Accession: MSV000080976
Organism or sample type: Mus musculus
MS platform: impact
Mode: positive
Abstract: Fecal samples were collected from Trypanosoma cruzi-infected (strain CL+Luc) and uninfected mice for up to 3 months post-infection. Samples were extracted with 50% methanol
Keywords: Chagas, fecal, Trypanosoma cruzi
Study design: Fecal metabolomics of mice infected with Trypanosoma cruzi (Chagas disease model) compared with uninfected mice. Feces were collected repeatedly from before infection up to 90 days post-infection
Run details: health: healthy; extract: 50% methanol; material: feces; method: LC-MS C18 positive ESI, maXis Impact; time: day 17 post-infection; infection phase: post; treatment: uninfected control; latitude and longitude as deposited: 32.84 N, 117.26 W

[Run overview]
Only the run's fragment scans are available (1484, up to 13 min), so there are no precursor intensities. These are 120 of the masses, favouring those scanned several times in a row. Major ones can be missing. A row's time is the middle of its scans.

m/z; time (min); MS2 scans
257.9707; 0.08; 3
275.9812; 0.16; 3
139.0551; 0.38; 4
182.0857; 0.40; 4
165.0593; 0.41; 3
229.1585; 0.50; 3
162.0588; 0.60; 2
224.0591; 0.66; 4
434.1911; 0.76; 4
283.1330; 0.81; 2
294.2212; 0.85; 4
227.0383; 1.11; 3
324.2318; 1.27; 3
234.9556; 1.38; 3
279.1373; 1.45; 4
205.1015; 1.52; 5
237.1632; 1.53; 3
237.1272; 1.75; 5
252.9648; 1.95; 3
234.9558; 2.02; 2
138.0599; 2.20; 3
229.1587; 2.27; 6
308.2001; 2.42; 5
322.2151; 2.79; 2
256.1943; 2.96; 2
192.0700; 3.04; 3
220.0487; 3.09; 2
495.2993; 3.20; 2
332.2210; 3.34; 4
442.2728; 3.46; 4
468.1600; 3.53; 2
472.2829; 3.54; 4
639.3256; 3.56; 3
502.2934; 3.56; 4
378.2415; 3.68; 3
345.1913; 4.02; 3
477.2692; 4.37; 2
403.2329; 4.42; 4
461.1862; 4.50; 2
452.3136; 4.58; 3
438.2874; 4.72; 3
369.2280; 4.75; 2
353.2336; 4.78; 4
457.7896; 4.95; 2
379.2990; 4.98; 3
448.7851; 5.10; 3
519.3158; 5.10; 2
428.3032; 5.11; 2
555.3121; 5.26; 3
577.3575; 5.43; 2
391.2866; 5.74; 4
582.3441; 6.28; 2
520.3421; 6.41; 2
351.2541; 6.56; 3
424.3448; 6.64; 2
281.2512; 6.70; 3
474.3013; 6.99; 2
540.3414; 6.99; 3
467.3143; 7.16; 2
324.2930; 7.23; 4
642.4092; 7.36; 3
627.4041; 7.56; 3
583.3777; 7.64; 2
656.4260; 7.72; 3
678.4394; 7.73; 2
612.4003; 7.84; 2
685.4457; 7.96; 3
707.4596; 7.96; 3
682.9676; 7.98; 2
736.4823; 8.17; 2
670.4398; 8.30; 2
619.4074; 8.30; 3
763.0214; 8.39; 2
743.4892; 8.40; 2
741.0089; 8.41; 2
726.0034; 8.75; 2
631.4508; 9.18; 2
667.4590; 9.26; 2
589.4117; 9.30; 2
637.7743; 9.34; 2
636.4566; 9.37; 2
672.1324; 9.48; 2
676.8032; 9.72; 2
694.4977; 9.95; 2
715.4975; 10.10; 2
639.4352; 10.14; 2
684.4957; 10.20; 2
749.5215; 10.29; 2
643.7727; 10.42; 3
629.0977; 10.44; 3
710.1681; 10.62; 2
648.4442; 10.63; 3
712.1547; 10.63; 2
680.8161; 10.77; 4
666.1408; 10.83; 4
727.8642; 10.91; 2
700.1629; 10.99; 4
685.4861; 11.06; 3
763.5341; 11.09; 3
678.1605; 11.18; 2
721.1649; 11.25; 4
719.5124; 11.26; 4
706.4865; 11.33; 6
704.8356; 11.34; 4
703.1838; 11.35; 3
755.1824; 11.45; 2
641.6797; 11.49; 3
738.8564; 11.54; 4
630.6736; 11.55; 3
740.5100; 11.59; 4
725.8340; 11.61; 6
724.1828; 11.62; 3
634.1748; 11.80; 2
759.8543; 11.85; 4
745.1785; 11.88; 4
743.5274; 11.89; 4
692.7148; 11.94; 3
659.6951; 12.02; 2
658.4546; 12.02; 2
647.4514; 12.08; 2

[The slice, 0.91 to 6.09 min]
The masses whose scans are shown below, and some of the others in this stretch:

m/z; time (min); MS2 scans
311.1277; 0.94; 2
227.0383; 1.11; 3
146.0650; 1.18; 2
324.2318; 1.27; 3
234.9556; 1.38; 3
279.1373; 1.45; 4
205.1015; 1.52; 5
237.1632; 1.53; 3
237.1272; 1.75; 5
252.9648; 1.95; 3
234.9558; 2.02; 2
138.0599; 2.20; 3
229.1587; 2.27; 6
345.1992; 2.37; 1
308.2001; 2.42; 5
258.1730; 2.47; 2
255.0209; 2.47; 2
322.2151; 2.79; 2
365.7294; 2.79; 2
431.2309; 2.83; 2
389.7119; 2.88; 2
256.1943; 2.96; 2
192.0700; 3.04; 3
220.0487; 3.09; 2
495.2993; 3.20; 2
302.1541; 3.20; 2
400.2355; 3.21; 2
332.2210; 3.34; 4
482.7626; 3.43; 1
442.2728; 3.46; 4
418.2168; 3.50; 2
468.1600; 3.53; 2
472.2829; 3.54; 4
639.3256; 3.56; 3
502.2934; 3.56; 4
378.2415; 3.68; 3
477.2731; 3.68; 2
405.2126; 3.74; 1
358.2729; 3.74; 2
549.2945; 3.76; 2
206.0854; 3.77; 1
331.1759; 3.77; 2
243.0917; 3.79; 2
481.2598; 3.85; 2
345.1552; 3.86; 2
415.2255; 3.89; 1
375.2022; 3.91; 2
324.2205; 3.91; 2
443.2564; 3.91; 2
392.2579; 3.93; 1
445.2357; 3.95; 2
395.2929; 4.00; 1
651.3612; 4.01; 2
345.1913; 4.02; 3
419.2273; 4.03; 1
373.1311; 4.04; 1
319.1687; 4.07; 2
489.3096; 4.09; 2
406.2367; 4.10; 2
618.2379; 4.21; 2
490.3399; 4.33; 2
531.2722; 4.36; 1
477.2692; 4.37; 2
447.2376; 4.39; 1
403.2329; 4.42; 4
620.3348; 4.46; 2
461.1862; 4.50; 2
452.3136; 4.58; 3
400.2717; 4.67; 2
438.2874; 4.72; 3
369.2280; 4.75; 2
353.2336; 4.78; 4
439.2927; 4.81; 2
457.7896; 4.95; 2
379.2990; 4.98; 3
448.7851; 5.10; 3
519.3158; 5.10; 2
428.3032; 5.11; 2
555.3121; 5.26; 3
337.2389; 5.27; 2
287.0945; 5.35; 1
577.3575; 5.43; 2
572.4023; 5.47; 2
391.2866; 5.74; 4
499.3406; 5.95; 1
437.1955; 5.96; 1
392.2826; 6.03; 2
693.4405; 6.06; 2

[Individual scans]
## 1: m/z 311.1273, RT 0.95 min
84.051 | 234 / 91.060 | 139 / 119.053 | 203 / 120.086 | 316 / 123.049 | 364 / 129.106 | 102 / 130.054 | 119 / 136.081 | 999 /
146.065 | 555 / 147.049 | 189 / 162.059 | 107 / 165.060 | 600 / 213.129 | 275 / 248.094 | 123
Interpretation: Tentative composition C19H19O4+. The call may need more than this one scan. Much of the strong signal is not assigned to this ion.

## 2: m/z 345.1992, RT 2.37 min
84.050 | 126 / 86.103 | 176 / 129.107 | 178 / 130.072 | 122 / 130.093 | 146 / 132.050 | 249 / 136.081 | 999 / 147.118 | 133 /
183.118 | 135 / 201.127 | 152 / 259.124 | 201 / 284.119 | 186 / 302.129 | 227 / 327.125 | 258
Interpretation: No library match. Formula: undetermined. Fragments with one fitting formula: 147.118 C11H15+.

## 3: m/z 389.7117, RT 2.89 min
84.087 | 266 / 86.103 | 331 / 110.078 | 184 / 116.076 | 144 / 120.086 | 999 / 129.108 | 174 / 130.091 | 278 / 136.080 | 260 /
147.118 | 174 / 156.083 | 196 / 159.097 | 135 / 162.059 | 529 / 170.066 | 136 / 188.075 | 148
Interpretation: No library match. Formula: undetermined. Fragments with one fitting formula: 147.118 C11H15+.

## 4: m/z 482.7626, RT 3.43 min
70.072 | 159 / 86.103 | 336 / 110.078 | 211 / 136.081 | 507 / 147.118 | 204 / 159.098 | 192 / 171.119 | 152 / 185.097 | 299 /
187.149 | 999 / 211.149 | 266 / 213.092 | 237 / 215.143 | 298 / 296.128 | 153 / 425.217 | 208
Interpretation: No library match. Formula: undetermined. Fragments with one fitting formula: 171.119 C13H15+, 147.118 C11H15+.

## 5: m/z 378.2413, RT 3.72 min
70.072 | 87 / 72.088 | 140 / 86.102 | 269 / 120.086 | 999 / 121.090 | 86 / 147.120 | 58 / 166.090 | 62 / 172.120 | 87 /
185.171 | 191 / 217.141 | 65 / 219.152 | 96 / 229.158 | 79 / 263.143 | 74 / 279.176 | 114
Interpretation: Tentative composition C20H32N3O4+. A better scan would help confirm this. Much of the strong signal is not assigned to this ion.

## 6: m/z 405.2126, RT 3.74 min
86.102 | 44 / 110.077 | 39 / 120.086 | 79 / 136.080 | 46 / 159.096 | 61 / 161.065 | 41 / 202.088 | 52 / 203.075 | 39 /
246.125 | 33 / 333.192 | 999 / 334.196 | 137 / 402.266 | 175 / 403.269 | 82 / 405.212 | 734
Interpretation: Likely formula C17H34O9 ([M+Na]+, ion C17H34NaO9+). Estimated probability 0.82.
Possible structures for C17H34O9 [M+Na]+ (probability): CCOCCOCCOCCOCCOCCOCCOCCC(=O)O (24%); other (76%)

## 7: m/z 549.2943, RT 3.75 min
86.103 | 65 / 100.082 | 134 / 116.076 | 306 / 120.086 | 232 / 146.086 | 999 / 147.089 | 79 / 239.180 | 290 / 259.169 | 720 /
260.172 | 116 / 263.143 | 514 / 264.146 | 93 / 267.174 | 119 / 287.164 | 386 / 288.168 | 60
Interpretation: Tentative composition C27H41N4O8+. Estimated probability 0.63.
Peak assignments: 239.180 C18H23+

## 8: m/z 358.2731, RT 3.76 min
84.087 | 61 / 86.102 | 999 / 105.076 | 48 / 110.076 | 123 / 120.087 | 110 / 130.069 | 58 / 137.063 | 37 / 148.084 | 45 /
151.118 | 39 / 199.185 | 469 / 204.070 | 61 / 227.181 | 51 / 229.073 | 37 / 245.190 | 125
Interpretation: Tentative composition C18H36N3O4+. Much of the strong signal is not assigned to this ion.

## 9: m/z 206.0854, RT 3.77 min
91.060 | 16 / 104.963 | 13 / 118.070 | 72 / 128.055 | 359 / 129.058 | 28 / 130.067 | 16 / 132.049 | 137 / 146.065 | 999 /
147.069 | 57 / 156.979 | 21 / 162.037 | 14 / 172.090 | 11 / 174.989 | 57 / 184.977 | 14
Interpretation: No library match. Formula candidates: C8H16NO3S+ 0.92. Top candidate: [M+H]+ of C8H15NO3S. Assuming C8H16NO3S+: assigned ions: 146.065 C6H12NOS+, 132.049 C5H10NOS+, 128.055 C6H10NS+, 118.070 C5H12NS+. Precursor loses C2H4O2 to 146.065.

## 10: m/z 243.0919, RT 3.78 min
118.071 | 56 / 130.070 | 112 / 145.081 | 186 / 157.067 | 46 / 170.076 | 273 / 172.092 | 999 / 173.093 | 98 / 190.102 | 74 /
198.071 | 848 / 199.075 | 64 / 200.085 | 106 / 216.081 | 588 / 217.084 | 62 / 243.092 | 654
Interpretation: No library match. Formula candidates: C9H15N4O2S+ 0.74. Top candidate: [M+H]+ of C9H14N4O2S. Assuming C9H15N4O2S+: peaks explained: 216.081 C8H14N3O2S+, 200.085 C8H14N3OS+, 198.071 C8H12N3OS+, 172.092 C7H14N3S+, 170.076 C7H12N3S+, 145.081 C6H13N2S+, 130.070 C6H12NS+, 118.071 C5H12NS+. Precursor loses HCN to 216.081, HNCO to 200.085, CH3NO to 198.071.

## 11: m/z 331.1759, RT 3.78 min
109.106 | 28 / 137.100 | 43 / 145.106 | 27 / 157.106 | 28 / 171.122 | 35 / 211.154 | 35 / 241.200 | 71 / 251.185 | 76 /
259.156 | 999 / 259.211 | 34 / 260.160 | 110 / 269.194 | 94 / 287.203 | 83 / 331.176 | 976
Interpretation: Tentative composition C16H27O7+. The call may need more than this one scan. Estimated probability 0.51.
Peak assignments: 331.176 C16H27O7+ precursor; 259.156 C13H23O5+ (C3H4O2 lost)

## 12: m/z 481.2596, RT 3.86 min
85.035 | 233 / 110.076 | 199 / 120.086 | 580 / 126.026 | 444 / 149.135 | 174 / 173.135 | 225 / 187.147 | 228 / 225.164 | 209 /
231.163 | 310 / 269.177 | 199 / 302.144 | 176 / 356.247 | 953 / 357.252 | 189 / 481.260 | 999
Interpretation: Likely formula C21H40N2O8S ([M+H]+, ion C21H41N2O8S+). Estimated probability 0.88. Class: Fatty Acyls. A better scan would help confirm this.
Peak assignments: 481.260 C21H41N2O8S+ precursor; 356.247 C19H34NO5+; 302.144 C14H24NO4S+; 269.177 C15H25O4+; 225.164 C17H21+; 173.135 C13H17+; 120.086 C5H14NS+
Possible structures for C21H40N2O8S [M+H]+ (probability): C[N+](C)(C)CC(CC(=O)[O-])OC(=O)CCCCCCCCCCC(=O)NCCS(=O)(=O)O (in silico) (18%); other (82%)

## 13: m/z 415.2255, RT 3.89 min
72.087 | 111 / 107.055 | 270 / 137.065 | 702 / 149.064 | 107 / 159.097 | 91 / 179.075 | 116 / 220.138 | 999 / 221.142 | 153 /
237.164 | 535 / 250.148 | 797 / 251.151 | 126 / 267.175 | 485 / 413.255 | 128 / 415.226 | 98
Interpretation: Likely formula C23H30N2O5 ([M+H]+, ion C23H31N2O5+). Much of the strong signal is not assigned to this ion.

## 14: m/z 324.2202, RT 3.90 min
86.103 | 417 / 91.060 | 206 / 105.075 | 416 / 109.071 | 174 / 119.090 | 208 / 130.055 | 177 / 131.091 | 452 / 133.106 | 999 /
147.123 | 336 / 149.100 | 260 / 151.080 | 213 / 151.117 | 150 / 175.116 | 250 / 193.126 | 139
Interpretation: Tentative composition C18H30NO4+. Much of the strong signal is not assigned to this ion.

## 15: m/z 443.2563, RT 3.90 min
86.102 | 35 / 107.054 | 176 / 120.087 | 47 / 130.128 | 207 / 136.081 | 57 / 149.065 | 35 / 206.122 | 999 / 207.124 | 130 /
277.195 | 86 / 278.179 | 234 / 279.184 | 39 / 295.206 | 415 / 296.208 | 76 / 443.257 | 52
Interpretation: Tentative composition C25H35N2O5+. A better scan would help confirm this. Much of the strong signal is not assigned to this ion.

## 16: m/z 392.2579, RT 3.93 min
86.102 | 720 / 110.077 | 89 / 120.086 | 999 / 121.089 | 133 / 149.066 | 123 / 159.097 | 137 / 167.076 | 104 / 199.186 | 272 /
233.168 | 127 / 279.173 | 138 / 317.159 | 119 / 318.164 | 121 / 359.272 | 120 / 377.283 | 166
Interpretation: Tentative composition C21H34N3O4+. Much of the strong signal is not assigned to this ion.

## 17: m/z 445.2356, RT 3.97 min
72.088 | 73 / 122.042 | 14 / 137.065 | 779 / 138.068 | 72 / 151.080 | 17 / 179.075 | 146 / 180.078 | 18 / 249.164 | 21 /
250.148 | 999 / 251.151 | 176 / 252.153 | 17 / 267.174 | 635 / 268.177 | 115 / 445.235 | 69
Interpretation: [M+H]+ of C24H32N2O6; best candidate, uncertain: JBIR-94, COc1cc(CCC(=O)NCCCCNC(=O)CCc2ccc(O)c(OC)c2)ccc1O. Estimated probability 0.67. Class: Phenols.
Possible structures for C24H32N2O6 [M+H]+ (probability): JBIR-94, COc1cc(CCC(=O)NCCCCNC(=O)CCc2ccc(O)c(OC)c2)ccc1O (67%); other (33%)

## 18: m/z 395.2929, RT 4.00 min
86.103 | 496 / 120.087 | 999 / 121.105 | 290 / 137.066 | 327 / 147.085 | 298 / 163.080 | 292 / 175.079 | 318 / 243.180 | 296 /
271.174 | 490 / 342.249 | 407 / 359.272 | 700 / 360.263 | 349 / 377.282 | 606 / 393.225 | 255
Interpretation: Likely formula C22H38N2O4 ([M+H]+, ion C22H39N2O4+). Much of the strong signal is not assigned to this ion.

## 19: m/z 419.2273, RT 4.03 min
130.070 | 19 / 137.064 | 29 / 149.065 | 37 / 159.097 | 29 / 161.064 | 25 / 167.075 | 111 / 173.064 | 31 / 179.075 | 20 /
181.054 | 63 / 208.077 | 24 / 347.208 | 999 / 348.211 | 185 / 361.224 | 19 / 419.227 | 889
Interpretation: Likely formula C18H36O9 ([M+Na]+, ion C18H36NaO9+). Estimated probability 0.86. Class: Carboxylic acids and derivatives.
Possible structures for C18H36O9 [M+Na]+ (probability): CCCOCCOCCOCCOCCOCCOCCOCCC(=O)O (6%); O=C(O)CCOCCCOCCCOCCCOCCCOCC(O)CO (in silico) (4%); CC(C)OCCOCCOCCOCCOCCOCCOCCC(=O)O (4%); COCCOCCOCCOCCOCCCOCCCOCCC(=O)O (in silico) (3%); other (83%)

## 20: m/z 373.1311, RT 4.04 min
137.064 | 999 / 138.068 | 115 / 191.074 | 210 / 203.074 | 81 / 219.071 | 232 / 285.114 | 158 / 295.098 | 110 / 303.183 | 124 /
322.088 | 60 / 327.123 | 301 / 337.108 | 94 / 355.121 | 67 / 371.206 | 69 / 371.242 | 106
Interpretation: Tentative composition C20H21O7+. A better scan would help confirm this.

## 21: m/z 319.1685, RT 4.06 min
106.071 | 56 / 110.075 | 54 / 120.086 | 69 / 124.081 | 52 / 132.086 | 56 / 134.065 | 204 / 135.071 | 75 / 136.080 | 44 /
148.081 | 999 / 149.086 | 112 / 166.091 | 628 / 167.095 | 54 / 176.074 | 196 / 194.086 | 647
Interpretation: Tentative composition C17H23N2O4+. A better scan would help confirm this. Much of the strong signal is not assigned to this ion.

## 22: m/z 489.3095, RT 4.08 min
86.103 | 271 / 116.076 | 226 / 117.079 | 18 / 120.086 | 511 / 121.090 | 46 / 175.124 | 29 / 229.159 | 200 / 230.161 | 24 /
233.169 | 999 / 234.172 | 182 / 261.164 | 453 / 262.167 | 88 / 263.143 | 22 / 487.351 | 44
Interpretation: Likely formula C26H40N4O5 ([M+H]+, ion C26H41N4O5+). Much of the strong signal is not assigned to this ion.

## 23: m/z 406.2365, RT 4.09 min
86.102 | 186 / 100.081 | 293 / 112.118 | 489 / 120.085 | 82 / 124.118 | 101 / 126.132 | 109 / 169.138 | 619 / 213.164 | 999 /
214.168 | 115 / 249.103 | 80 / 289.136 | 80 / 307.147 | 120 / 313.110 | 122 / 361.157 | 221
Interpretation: Tentative composition C21H32N3O5+. A better scan would help confirm this. Much of the strong signal is not assigned to this ion.

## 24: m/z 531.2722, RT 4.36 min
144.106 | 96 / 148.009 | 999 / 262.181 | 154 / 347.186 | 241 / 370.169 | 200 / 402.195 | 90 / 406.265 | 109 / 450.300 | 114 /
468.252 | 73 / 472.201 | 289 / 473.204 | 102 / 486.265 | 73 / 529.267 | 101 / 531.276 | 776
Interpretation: Likely formula C23H44N2O8S ([M+Na]+, ion C23H44N2NaO8S+). Estimated probability 0.87.
Peak assignments: 531.276 C23H44N2NaO8S+ precursor; 472.201 C20H35NNaO8S+ (C3H9N lost); 406.265 C20H40NO5S+; 370.169 C16H29NNaO5S+
Possible structures for C23H44N2O8S [M+Na]+ (probability): C[N+](C)(C)CC(CC(=O)[O-])OC(=O)CCCCCCCCCCCCC(=O)NCCS(=O)(=O)O (in silico) (20%); other (80%)

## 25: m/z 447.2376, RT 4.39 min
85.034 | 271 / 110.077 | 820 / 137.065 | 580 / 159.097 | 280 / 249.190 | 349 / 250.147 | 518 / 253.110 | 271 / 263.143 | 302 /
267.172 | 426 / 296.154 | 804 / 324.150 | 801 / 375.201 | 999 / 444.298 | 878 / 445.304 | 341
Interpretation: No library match. Formula: undetermined. Precursor loses C6H12O6 to 267.172.

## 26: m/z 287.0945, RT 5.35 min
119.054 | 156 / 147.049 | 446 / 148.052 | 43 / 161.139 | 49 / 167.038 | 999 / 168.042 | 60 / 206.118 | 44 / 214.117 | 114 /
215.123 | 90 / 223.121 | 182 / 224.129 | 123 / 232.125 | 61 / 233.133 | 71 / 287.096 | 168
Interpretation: Likely formula C16H14O5 ([M+H]+, ion C16H15O5+). Much of the strong signal is not assigned to this ion.

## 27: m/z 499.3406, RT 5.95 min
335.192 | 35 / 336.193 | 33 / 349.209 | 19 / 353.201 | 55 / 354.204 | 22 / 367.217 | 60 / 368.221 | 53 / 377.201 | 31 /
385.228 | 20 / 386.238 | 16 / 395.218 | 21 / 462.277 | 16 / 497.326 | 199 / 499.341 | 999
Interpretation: Tentative composition C29H48NaO5+. A better scan would help confirm this.

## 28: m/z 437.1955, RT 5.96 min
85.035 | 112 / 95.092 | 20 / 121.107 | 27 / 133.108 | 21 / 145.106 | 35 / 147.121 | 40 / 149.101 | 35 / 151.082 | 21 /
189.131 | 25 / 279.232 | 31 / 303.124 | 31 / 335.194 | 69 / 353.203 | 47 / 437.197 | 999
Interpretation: Tentative composition C24H30NaO6+. Another ion of the same compound would help confirm this.

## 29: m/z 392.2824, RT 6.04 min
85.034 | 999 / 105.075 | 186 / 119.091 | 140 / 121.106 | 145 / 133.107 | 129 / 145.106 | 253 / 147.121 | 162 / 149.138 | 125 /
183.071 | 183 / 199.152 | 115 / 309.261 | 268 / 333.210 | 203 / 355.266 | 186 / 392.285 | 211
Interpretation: Tentative composition C23H38NO4+. A better scan would help confirm this. Much of the strong signal is not assigned to this ion.

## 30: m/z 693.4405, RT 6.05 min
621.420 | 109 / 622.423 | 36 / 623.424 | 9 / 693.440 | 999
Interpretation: Likely formula C33H66O13 ([M+Na]+, ion C33H66NaO13+). Another ion of the same compound would help confirm this. Estimated probability 0.86.

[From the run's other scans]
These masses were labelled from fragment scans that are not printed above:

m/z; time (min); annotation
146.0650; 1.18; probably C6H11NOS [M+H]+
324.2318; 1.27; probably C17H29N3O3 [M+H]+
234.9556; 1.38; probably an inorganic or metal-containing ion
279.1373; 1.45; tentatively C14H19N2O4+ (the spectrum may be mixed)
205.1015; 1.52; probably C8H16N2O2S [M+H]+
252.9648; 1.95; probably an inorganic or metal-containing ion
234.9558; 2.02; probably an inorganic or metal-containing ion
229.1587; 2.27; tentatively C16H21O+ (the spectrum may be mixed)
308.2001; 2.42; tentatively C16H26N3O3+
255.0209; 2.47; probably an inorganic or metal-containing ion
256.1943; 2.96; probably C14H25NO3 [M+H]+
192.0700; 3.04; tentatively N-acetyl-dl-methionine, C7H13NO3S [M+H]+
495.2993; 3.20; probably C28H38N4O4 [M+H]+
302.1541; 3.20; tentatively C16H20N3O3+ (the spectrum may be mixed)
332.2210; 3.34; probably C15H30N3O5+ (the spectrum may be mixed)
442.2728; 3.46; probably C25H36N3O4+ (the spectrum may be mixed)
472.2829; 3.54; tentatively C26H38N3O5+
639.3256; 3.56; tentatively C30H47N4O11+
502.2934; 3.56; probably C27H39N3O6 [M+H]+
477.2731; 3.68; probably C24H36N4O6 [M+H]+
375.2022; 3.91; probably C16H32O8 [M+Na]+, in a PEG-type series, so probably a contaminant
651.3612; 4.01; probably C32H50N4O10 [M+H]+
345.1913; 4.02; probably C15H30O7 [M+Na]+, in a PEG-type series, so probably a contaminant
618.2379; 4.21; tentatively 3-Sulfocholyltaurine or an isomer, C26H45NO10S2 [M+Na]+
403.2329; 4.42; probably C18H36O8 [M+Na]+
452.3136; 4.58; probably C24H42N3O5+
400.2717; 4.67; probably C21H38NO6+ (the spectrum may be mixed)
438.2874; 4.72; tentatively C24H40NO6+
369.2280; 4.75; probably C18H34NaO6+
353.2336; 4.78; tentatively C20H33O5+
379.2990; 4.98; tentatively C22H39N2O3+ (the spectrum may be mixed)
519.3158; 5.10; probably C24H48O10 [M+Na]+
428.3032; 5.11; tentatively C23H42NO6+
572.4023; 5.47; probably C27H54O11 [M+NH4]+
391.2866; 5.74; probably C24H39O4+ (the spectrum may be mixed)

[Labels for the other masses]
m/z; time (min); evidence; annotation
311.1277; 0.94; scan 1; tentatively C19H19O4+ (the spectrum may be mixed)
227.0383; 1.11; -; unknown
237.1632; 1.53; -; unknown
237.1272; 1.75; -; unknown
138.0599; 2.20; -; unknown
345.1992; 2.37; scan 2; unknown
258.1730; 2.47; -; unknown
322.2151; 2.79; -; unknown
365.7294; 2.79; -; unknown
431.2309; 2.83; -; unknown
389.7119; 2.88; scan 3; unknown
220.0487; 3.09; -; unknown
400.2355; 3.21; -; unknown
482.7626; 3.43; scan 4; unknown
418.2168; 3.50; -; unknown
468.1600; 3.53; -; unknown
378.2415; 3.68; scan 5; tentatively C20H32N3O4+ (the spectrum may be mixed)
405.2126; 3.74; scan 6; probably C17H34O9 [M+Na]+
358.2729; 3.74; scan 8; tentatively C18H36N3O4+ (the spectrum may be mixed)
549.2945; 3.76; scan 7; tentatively C27H41N4O8+
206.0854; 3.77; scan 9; unknown
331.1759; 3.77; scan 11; tentatively C16H27O7+, in a PEG-type series, so probably a contaminant
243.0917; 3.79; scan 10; unknown
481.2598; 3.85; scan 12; probably C21H40N2O8S [M+H]+
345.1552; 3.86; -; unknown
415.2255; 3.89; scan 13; probably C23H30N2O5 [M+H]+ (the spectrum may be mixed)
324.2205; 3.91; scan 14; tentatively C18H30NO4+ (the spectrum may be mixed)
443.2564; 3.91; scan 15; tentatively C25H35N2O5+ (the spectrum may be mixed)
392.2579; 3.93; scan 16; tentatively C21H34N3O4+ (the spectrum may be mixed)
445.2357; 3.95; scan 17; tentatively JBIR-94, C24H32N2O6 [M+H]+
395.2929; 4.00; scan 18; probably C22H38N2O4 [M+H]+ (the spectrum may be mixed)
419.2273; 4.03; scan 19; probably C18H36O9 [M+Na]+, in a PEG-type series, so probably a contaminant
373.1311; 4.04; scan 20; tentatively C20H21O7+
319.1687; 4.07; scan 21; tentatively C17H23N2O4+ (the spectrum may be mixed)
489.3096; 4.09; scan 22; probably C26H40N4O5 [M+H]+ (the spectrum may be mixed)
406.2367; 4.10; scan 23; tentatively C21H32N3O5+ (the spectrum may be mixed)
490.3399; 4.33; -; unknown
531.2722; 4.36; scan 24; probably C23H44N2O8S [M+Na]+
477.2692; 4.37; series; likely a PEG-type polymer or detergent, one of a series 44.026 Da apart in neutral mass
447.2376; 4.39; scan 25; unknown
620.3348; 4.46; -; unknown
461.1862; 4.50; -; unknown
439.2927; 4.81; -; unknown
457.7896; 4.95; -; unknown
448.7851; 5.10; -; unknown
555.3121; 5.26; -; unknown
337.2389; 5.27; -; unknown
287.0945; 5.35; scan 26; probably C16H14O5 [M+H]+ (the spectrum may be mixed)
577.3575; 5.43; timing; probably [M+Na]+ of the molecule that gives 572.4023 (C27H54O11)
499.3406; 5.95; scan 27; tentatively C29H48NaO5+
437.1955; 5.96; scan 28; tentatively C24H30NaO6+
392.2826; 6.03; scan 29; tentatively C23H38NO4+ (the spectrum may be mixed)
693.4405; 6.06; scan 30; probably C33H66O13 [M+Na]+

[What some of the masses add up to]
- At 5.47 min, 2 masses probably come from one molecule, C27H54O11: 572.4023 [M+NH4]+ and 577.3575 [M+Na]+.